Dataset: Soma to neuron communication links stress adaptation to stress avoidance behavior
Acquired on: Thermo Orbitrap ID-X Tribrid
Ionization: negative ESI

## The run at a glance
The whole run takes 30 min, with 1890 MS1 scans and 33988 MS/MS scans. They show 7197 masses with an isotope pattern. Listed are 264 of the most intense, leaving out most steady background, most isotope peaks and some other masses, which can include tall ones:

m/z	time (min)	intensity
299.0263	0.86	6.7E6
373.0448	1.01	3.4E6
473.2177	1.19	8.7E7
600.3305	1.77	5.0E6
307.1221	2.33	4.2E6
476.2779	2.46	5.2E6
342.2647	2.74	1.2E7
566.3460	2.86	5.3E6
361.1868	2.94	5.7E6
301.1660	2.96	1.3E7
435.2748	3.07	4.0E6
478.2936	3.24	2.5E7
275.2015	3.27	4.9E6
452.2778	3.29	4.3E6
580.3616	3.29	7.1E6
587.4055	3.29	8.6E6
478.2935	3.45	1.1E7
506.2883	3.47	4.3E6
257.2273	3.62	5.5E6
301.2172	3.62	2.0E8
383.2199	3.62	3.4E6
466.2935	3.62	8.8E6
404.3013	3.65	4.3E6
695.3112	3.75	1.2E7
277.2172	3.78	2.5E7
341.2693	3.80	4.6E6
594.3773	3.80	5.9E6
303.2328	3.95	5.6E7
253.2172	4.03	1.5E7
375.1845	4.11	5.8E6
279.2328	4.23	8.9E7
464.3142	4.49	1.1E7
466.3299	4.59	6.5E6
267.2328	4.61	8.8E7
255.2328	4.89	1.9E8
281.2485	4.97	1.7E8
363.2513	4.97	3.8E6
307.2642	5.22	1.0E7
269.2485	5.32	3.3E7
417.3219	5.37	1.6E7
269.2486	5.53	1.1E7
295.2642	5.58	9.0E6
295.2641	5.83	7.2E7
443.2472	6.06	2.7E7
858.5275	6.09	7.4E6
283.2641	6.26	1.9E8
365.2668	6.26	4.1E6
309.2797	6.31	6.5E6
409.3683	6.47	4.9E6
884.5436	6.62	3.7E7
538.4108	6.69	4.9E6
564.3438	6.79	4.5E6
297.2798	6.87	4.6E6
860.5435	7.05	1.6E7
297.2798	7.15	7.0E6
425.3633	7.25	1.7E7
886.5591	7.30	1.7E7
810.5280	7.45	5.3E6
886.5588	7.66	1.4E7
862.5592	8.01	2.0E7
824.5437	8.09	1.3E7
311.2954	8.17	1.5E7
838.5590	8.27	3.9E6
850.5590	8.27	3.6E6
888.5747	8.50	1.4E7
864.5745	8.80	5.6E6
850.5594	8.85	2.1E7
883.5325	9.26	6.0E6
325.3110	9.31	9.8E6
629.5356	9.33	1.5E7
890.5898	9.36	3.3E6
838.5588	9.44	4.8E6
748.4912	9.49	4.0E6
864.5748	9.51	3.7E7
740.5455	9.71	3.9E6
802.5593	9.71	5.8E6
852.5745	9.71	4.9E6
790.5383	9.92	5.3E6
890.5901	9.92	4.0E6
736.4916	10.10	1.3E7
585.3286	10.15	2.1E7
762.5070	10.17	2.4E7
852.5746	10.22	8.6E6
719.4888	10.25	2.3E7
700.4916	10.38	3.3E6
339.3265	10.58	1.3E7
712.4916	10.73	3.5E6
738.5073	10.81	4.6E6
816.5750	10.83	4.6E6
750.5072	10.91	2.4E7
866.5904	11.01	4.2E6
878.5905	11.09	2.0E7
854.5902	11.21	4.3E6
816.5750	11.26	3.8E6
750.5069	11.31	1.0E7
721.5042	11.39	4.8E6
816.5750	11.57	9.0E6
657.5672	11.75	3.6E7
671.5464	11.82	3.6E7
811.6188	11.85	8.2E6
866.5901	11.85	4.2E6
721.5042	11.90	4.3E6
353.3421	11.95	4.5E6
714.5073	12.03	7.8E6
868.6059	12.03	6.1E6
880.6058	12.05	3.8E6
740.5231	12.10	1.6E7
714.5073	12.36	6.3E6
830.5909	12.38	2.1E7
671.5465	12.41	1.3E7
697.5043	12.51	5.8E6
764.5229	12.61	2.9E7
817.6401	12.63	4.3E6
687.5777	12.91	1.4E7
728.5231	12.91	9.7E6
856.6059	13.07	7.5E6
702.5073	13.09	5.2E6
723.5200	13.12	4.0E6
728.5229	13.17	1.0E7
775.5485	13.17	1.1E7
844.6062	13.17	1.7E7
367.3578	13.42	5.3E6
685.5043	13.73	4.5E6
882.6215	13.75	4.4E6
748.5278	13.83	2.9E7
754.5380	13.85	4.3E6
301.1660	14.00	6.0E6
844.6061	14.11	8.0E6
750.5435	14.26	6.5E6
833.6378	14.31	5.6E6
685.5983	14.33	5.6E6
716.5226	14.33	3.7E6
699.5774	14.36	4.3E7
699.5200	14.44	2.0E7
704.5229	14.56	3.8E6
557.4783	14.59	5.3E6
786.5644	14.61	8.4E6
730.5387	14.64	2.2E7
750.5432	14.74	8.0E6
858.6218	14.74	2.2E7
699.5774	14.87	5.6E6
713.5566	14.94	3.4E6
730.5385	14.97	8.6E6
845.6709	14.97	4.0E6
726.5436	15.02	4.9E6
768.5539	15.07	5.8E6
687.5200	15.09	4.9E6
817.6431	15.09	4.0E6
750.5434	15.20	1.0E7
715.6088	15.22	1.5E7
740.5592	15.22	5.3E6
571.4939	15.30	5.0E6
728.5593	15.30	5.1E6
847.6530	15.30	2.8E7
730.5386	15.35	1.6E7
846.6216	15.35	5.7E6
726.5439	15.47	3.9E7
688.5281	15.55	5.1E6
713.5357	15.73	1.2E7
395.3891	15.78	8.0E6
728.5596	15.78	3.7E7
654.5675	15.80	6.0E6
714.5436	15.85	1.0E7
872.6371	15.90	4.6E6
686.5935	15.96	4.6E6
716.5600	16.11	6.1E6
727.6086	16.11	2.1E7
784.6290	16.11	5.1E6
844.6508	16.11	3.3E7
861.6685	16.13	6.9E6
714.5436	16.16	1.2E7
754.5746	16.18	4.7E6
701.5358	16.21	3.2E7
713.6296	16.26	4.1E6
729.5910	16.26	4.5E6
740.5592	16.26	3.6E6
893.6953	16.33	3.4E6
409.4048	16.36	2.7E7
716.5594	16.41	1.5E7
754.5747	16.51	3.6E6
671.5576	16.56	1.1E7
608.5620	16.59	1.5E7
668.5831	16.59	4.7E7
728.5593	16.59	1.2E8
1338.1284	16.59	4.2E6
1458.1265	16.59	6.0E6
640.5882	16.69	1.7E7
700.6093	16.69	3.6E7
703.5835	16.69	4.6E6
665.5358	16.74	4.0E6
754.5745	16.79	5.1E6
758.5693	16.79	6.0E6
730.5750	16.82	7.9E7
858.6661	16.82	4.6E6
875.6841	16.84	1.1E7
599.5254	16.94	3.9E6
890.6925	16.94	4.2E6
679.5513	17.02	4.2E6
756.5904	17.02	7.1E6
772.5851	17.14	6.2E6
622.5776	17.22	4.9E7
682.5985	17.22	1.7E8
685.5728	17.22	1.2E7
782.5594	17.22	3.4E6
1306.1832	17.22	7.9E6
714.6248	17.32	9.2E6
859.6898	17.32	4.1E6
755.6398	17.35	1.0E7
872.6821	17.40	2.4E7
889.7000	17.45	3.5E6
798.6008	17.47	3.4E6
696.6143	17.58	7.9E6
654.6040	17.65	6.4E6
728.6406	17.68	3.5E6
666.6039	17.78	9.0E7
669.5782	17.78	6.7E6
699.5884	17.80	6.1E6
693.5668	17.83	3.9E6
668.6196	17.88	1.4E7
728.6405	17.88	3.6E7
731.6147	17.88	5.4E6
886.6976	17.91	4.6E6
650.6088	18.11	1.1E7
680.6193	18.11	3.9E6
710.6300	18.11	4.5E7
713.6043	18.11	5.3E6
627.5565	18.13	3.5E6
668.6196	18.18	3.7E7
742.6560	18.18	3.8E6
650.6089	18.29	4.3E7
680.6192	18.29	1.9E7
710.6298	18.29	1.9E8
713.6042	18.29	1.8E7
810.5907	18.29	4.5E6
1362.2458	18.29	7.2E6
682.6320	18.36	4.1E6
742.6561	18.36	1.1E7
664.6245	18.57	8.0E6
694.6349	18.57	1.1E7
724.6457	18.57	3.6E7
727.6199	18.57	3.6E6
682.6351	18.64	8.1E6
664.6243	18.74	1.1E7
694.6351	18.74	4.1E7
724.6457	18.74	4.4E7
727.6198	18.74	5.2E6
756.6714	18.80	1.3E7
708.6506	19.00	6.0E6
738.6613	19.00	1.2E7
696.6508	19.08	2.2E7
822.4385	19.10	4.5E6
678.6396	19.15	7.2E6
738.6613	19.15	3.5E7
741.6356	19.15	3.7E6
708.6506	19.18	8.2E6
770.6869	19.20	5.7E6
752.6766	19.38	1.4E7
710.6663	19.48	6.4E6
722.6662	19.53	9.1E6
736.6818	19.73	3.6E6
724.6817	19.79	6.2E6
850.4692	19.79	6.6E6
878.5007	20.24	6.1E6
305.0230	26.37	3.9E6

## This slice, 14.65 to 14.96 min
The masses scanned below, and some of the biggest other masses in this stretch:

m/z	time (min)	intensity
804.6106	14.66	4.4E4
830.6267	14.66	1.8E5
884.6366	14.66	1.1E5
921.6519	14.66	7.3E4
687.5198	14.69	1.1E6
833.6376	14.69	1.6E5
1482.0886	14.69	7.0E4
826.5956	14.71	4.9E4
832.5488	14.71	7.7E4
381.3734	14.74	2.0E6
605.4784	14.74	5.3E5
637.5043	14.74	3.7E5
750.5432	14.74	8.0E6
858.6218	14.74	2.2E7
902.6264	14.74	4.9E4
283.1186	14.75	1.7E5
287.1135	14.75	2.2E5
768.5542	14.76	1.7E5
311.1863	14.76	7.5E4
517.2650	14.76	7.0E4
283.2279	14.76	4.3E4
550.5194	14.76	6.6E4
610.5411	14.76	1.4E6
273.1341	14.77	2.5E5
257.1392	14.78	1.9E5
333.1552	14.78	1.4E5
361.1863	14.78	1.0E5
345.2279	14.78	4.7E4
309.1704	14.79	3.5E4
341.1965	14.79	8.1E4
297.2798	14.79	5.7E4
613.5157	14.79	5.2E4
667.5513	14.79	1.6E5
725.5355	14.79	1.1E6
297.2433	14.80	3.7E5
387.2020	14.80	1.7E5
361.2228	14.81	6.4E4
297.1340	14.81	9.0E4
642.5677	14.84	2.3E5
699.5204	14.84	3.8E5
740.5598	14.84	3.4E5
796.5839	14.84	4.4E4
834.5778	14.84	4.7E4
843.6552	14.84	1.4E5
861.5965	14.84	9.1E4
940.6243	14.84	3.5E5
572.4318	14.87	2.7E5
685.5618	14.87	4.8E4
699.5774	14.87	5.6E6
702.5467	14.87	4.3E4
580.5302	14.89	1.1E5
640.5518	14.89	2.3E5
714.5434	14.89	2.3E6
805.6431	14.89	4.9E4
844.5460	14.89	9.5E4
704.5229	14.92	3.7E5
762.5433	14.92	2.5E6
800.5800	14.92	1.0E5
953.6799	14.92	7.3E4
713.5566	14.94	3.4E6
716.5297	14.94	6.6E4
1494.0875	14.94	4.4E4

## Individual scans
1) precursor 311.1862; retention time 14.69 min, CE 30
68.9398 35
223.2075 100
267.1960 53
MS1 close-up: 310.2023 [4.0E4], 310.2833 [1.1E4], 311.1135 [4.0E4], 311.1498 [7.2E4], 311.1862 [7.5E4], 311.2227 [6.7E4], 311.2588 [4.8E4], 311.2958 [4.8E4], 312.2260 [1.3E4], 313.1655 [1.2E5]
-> Ion formula C17H27O5-; adduct and structure open.
Peak assignments:
  267.1960 C16H27O3- (CO2 lost)
  223.2075 C15H27O- (C2O4 lost)

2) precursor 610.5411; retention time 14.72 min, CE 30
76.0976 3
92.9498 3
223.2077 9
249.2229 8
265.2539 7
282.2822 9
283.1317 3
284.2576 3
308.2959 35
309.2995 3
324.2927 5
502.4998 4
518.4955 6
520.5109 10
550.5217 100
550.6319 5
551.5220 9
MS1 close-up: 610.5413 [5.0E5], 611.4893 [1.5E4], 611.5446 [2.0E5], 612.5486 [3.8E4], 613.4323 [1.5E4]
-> C37H72NO5-; most likely C35H69NO3 as [M+CH3COO]-. No structure assigned. Likely class: Sphingolipids.
Peak assignments:
  550.5217 C35H68NO3- (C2H4O2 lost)
  520.5109 C34H66NO2- (C3H6O3 lost)
  518.4955 C34H64NO2- (C3H8O3 lost)
  502.4998 C34H64NO- (C3H8O4 lost)
  308.2959 C20H38NO-
  265.2539 C18H33O-
  249.2229 C17H29O-

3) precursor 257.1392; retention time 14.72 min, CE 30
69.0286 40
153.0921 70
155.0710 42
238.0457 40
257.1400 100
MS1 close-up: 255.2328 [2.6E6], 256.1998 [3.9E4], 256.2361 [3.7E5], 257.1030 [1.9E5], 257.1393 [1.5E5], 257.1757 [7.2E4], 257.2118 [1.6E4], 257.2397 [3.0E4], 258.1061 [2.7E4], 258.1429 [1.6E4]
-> Ion formula C13H21O5-; adduct and structure open.
Peak assignments:
  257.1400 precursor
  155.0710 C8H11O3- (C5H10O2 lost)
  153.0921 C9H13O2- (C4H8O3 lost)

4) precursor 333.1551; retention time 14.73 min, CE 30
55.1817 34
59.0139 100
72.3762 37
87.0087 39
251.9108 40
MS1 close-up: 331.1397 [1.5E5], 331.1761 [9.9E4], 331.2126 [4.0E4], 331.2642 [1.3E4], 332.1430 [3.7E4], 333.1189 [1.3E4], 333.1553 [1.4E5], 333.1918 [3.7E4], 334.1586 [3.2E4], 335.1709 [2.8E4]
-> Tentative composition C15H25O8-.
Peak assignments:
  87.0087 C3H3O3-
  59.0139 C2H3O2-

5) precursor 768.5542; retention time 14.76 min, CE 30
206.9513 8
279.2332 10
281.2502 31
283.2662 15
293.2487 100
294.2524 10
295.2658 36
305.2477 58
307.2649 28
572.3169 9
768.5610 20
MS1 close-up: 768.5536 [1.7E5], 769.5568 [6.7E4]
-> C43H79NO8P-; most likely C43H80NO8P as [M-H]-. No structure assigned. Likely class: Glycerophospholipids.
Peak assignments:
  768.5610 precursor
  307.2649 C20H35O2-
  305.2477 C20H33O2-
  293.2487 C19H33O2-
  279.2332 C18H31O2-

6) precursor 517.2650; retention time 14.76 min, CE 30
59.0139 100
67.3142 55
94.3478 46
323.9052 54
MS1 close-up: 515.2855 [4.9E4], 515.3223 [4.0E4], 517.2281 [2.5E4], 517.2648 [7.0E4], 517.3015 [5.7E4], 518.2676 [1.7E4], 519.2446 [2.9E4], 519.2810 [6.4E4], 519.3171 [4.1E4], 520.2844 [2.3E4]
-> Tentative composition C25H41O11-. A better scan would help confirm this. Some main peaks are unassigned, so the spectrum may be mixed. The spectrum may be mixed.

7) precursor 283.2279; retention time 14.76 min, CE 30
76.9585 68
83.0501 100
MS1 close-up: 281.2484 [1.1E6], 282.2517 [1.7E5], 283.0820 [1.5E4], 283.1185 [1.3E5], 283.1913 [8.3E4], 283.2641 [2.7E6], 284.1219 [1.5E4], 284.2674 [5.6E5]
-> Ion formula C17H31O3-; adduct and structure open. A better scan would help confirm this. The spectrum may be mixed.
Peak assignments:
  83.0501 C5H7O-

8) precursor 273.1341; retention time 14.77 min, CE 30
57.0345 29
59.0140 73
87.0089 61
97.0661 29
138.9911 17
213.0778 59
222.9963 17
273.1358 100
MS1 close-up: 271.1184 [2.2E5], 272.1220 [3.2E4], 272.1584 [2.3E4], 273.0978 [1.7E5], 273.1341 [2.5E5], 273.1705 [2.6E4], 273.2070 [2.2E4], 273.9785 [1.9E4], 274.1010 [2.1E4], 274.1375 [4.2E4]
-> Ion formula C13H21O6-; adduct and structure open.
Peak assignments:
  273.1358 precursor
  213.0778 C10H13O5- (C3H8O lost)
  97.0661 C6H9O- (C7H12O5 lost)
  87.0089 C3H3O3- (C10H18O3 lost)
  59.0140 C2H3O2-
  57.0345 C3H5O-

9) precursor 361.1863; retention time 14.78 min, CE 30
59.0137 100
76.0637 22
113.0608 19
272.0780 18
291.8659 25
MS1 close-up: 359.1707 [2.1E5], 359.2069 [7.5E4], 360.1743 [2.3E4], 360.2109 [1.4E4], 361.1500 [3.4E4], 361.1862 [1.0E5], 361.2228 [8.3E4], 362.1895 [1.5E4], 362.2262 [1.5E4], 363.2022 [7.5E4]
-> Ion formula C17H29O8-; adduct and structure open.
Peak assignments:
  113.0608 C6H9O2-
  59.0137 C2H3O2-

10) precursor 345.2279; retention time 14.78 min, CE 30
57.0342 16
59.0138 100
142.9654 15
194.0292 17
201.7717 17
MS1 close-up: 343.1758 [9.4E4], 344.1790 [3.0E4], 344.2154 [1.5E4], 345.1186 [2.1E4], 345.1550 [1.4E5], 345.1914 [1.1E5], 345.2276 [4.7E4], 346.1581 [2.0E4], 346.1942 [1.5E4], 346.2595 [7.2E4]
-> Ion formula C18H33O6-; adduct and structure open.
Peak assignments:
  59.0138 C2H3O2-
  57.0342 C3H5O-

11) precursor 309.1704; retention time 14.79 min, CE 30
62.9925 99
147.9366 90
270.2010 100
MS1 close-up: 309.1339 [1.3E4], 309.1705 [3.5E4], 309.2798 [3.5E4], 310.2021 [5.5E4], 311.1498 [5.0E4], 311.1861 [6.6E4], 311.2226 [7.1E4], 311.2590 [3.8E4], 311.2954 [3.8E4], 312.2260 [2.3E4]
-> Tentative composition C17H25O5-. Another ion of the same compound would help confirm this. Some main peaks are unassigned, so the spectrum may be mixed. The spectrum may be mixed.

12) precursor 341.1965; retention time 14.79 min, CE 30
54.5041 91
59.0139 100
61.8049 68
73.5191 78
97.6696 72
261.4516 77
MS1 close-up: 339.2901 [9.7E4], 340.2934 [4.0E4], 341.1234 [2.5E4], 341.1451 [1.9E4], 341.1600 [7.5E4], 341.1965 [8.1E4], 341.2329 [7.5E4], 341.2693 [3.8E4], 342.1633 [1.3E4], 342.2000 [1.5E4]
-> Tentative composition C18H29O6-. A better scan would help confirm this. Some main peaks are unassigned, so the spectrum may be mixed. The spectrum may be mixed.

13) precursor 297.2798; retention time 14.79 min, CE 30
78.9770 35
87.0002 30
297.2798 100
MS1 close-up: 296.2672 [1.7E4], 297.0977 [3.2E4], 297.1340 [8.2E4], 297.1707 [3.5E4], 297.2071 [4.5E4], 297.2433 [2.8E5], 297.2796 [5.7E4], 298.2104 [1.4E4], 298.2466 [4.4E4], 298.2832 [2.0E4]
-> Tentative composition C19H37O2-. A better scan would help confirm this. The spectrum may be mixed.

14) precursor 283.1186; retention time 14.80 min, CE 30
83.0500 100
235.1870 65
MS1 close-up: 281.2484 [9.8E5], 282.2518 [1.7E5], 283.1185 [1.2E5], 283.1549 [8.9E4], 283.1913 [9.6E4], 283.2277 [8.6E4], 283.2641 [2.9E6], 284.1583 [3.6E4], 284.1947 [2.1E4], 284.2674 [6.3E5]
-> Ion formula C14H19O6-; adduct and structure open. A better scan would help confirm this. The spectrum may be mixed.
Peak assignments:
  83.0500 C5H7O-

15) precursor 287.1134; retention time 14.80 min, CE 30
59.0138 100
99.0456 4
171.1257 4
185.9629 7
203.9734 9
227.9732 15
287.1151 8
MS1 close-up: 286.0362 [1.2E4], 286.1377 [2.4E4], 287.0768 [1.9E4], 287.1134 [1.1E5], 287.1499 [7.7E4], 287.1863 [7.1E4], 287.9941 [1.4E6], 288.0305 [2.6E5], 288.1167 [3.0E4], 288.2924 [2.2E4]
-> Tentative composition C13H19O7-. The spectrum may be mixed.
Peak assignments:
  287.1151 precursor
  59.0138 C2H3O2-

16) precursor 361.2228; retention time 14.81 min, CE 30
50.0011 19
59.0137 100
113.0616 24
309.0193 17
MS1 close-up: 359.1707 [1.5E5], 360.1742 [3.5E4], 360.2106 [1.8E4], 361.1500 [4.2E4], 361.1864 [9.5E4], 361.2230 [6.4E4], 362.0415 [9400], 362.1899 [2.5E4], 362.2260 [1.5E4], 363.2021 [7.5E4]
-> Ion formula C18H33O7-; adduct and structure open.
Peak assignments:
  113.0616 C6H9O2-
  59.0137 C2H3O2-

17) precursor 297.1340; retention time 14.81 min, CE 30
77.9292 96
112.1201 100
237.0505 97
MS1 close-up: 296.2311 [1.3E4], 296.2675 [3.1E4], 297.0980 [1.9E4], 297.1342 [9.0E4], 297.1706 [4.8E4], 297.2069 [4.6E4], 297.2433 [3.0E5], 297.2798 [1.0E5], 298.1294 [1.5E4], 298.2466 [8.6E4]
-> Tentative composition C15H21O6-. A better scan would help confirm this. The spectrum may be mixed.

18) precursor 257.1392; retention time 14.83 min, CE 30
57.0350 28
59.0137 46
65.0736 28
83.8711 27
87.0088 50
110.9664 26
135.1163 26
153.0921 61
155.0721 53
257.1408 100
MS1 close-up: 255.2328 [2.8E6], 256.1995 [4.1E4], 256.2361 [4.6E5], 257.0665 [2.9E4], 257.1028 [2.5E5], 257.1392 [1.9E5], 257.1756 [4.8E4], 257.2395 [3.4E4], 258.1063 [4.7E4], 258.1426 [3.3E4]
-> Ion formula C13H21O5-; adduct and structure open.
Peak assignments:
  257.1408 precursor
  155.0721 C8H11O3- (C5H10O2 lost)
  153.0921 C9H13O2- (C4H8O3 lost)
  87.0088 C3H3O3- (C10H18O2 lost)
  59.0137 C2H3O2- (C11H18O3 lost)
  57.0350 C3H5O-

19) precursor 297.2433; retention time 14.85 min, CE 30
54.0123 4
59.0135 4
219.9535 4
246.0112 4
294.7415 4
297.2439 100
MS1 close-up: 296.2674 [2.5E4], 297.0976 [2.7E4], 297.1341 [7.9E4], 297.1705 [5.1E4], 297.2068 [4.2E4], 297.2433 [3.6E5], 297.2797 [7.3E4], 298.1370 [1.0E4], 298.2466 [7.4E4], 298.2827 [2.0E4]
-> C18H33O3-; most likely C18H34O3 as [M-H]-. No structure assigned.

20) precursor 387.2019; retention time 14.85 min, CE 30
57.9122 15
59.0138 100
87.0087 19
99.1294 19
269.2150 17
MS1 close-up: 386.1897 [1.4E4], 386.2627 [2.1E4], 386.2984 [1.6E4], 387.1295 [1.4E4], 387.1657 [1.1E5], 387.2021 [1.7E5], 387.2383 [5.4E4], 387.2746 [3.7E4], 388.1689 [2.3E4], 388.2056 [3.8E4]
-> Tentative composition C19H31O8-. The spectrum may be mixed.
Peak assignments:
  87.0087 C3H3O3-
  59.0138 C2H3O2-

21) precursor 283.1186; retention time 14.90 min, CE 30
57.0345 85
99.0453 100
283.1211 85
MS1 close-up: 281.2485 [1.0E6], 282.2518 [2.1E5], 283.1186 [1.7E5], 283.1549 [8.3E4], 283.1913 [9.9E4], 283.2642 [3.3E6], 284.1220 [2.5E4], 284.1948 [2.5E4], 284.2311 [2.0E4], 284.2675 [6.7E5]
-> Tentative composition C14H19O6-. The spectrum may be mixed.
Peak assignments:
  283.1211 precursor
  99.0453 C5H7O2- (C9H12O4 lost)
  57.0345 C3H5O-

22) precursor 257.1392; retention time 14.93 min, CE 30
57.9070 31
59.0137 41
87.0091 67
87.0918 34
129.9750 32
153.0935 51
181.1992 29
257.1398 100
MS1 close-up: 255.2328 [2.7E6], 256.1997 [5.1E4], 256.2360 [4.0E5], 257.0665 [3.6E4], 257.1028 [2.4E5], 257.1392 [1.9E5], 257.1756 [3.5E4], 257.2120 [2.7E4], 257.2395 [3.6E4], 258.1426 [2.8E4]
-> Tentative composition C13H21O5-. The spectrum may be mixed.

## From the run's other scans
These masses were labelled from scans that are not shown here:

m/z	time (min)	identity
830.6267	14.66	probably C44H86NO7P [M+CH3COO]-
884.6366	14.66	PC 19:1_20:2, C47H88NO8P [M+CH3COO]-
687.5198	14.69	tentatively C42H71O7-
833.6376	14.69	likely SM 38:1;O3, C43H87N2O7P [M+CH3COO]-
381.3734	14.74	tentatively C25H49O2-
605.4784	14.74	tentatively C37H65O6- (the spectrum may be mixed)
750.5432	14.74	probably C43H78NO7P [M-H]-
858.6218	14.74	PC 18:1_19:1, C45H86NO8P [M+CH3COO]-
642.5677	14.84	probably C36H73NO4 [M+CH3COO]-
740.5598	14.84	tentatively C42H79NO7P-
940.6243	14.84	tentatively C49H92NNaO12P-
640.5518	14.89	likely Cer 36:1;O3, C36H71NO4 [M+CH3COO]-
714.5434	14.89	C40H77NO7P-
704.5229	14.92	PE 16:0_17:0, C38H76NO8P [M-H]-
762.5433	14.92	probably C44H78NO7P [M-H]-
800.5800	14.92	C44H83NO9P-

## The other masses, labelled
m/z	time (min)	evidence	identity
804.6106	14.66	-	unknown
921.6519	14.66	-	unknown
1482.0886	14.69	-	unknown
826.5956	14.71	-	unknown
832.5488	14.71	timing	probably [M-H+CH3COONa]- of the molecule that gives 750.5432 (C43H78NO7P)
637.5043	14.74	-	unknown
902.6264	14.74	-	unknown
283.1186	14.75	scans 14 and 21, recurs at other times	probably C14H19O6- (the spectrum may be mixed) (perhaps background, or a peak's tail)
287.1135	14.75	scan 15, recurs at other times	tentatively C13H19O7- (the spectrum may be mixed) (perhaps background, or a peak's tail)
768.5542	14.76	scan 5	probably C43H80NO8P [M-H]-
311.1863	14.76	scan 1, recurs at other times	C17H27O5- (perhaps background, or a peak's tail)
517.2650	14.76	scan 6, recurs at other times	tentatively C25H41O11- (the spectrum may be mixed) (perhaps background, or a peak's tail)
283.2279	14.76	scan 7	probably C17H31O3- (the spectrum may be mixed)
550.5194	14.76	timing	probably [M-H]- of the molecule that gives 610.5411 (C35H69NO3)
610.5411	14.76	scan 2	probably C35H69NO3 [M+CH3COO]-
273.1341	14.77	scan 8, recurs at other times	C13H21O6- (perhaps background, or a peak's tail)
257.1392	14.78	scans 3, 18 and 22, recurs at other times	C13H21O5- (perhaps background, or a peak's tail)
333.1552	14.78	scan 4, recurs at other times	tentatively C15H25O8- (perhaps background, or a peak's tail)
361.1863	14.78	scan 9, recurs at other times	C17H29O8- (perhaps background, or a peak's tail)
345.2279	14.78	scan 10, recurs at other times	C18H33O6- (perhaps background, or a peak's tail)
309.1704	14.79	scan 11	tentatively C17H25O5- (the spectrum may be mixed)
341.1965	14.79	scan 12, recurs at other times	tentatively C18H29O6- (the spectrum may be mixed) (perhaps background, or a peak's tail)
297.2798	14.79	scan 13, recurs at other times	tentatively C19H37O2- (the spectrum may be mixed) (perhaps background, or a peak's tail)
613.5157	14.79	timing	probably [M+NO3]- of the molecule that gives 610.5411 (C35H69NO3)
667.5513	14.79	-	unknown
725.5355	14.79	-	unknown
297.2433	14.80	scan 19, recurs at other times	probably C18H34O3 [M-H]- (perhaps background, or a peak's tail)
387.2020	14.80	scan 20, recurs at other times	tentatively C19H31O8- (the spectrum may be mixed) (perhaps background, or a peak's tail)
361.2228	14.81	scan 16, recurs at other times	C18H33O7- (perhaps background, or a peak's tail)
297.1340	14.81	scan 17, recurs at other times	tentatively C15H21O6- (the spectrum may be mixed) (perhaps background, or a peak's tail)
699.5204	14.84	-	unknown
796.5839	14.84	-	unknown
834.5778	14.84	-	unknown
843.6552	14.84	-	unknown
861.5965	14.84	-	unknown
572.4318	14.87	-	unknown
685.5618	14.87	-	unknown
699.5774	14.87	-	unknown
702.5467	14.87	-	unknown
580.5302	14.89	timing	probably [M-H]- of the molecule that gives 640.5518 (likely Cer 36:1;O3)
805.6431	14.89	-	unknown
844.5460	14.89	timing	probably [M-H+CH3COONa]- of the molecule that gives 762.5433 (C44H78NO7P)
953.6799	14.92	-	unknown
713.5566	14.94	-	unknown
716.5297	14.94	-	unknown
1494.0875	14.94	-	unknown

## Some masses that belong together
- At 14.74 min, 2 masses probably come from one molecule, C43H78NO7P: 750.5432 [M-H]- and 832.5488 [M-H+CH3COONa]-.
- At 14.76 min, 3 masses probably come from one molecule, C35H69NO3: 610.5411 [M+CH3COO]-, 550.5194 [M-H]- and 613.5157 [M+NO3]-.
- At 14.89 min, 2 masses probably come from one molecule, likely Cer 36:1;O3 (C36H71NO4): 640.5518 [M+CH3COO]- and 580.5302 [M-H]-.
- At 14.92 min, 2 masses probably come from one molecule, C44H78NO7P: 762.5433 [M-H]- and 844.5460 [M-H+CH3COONa]-.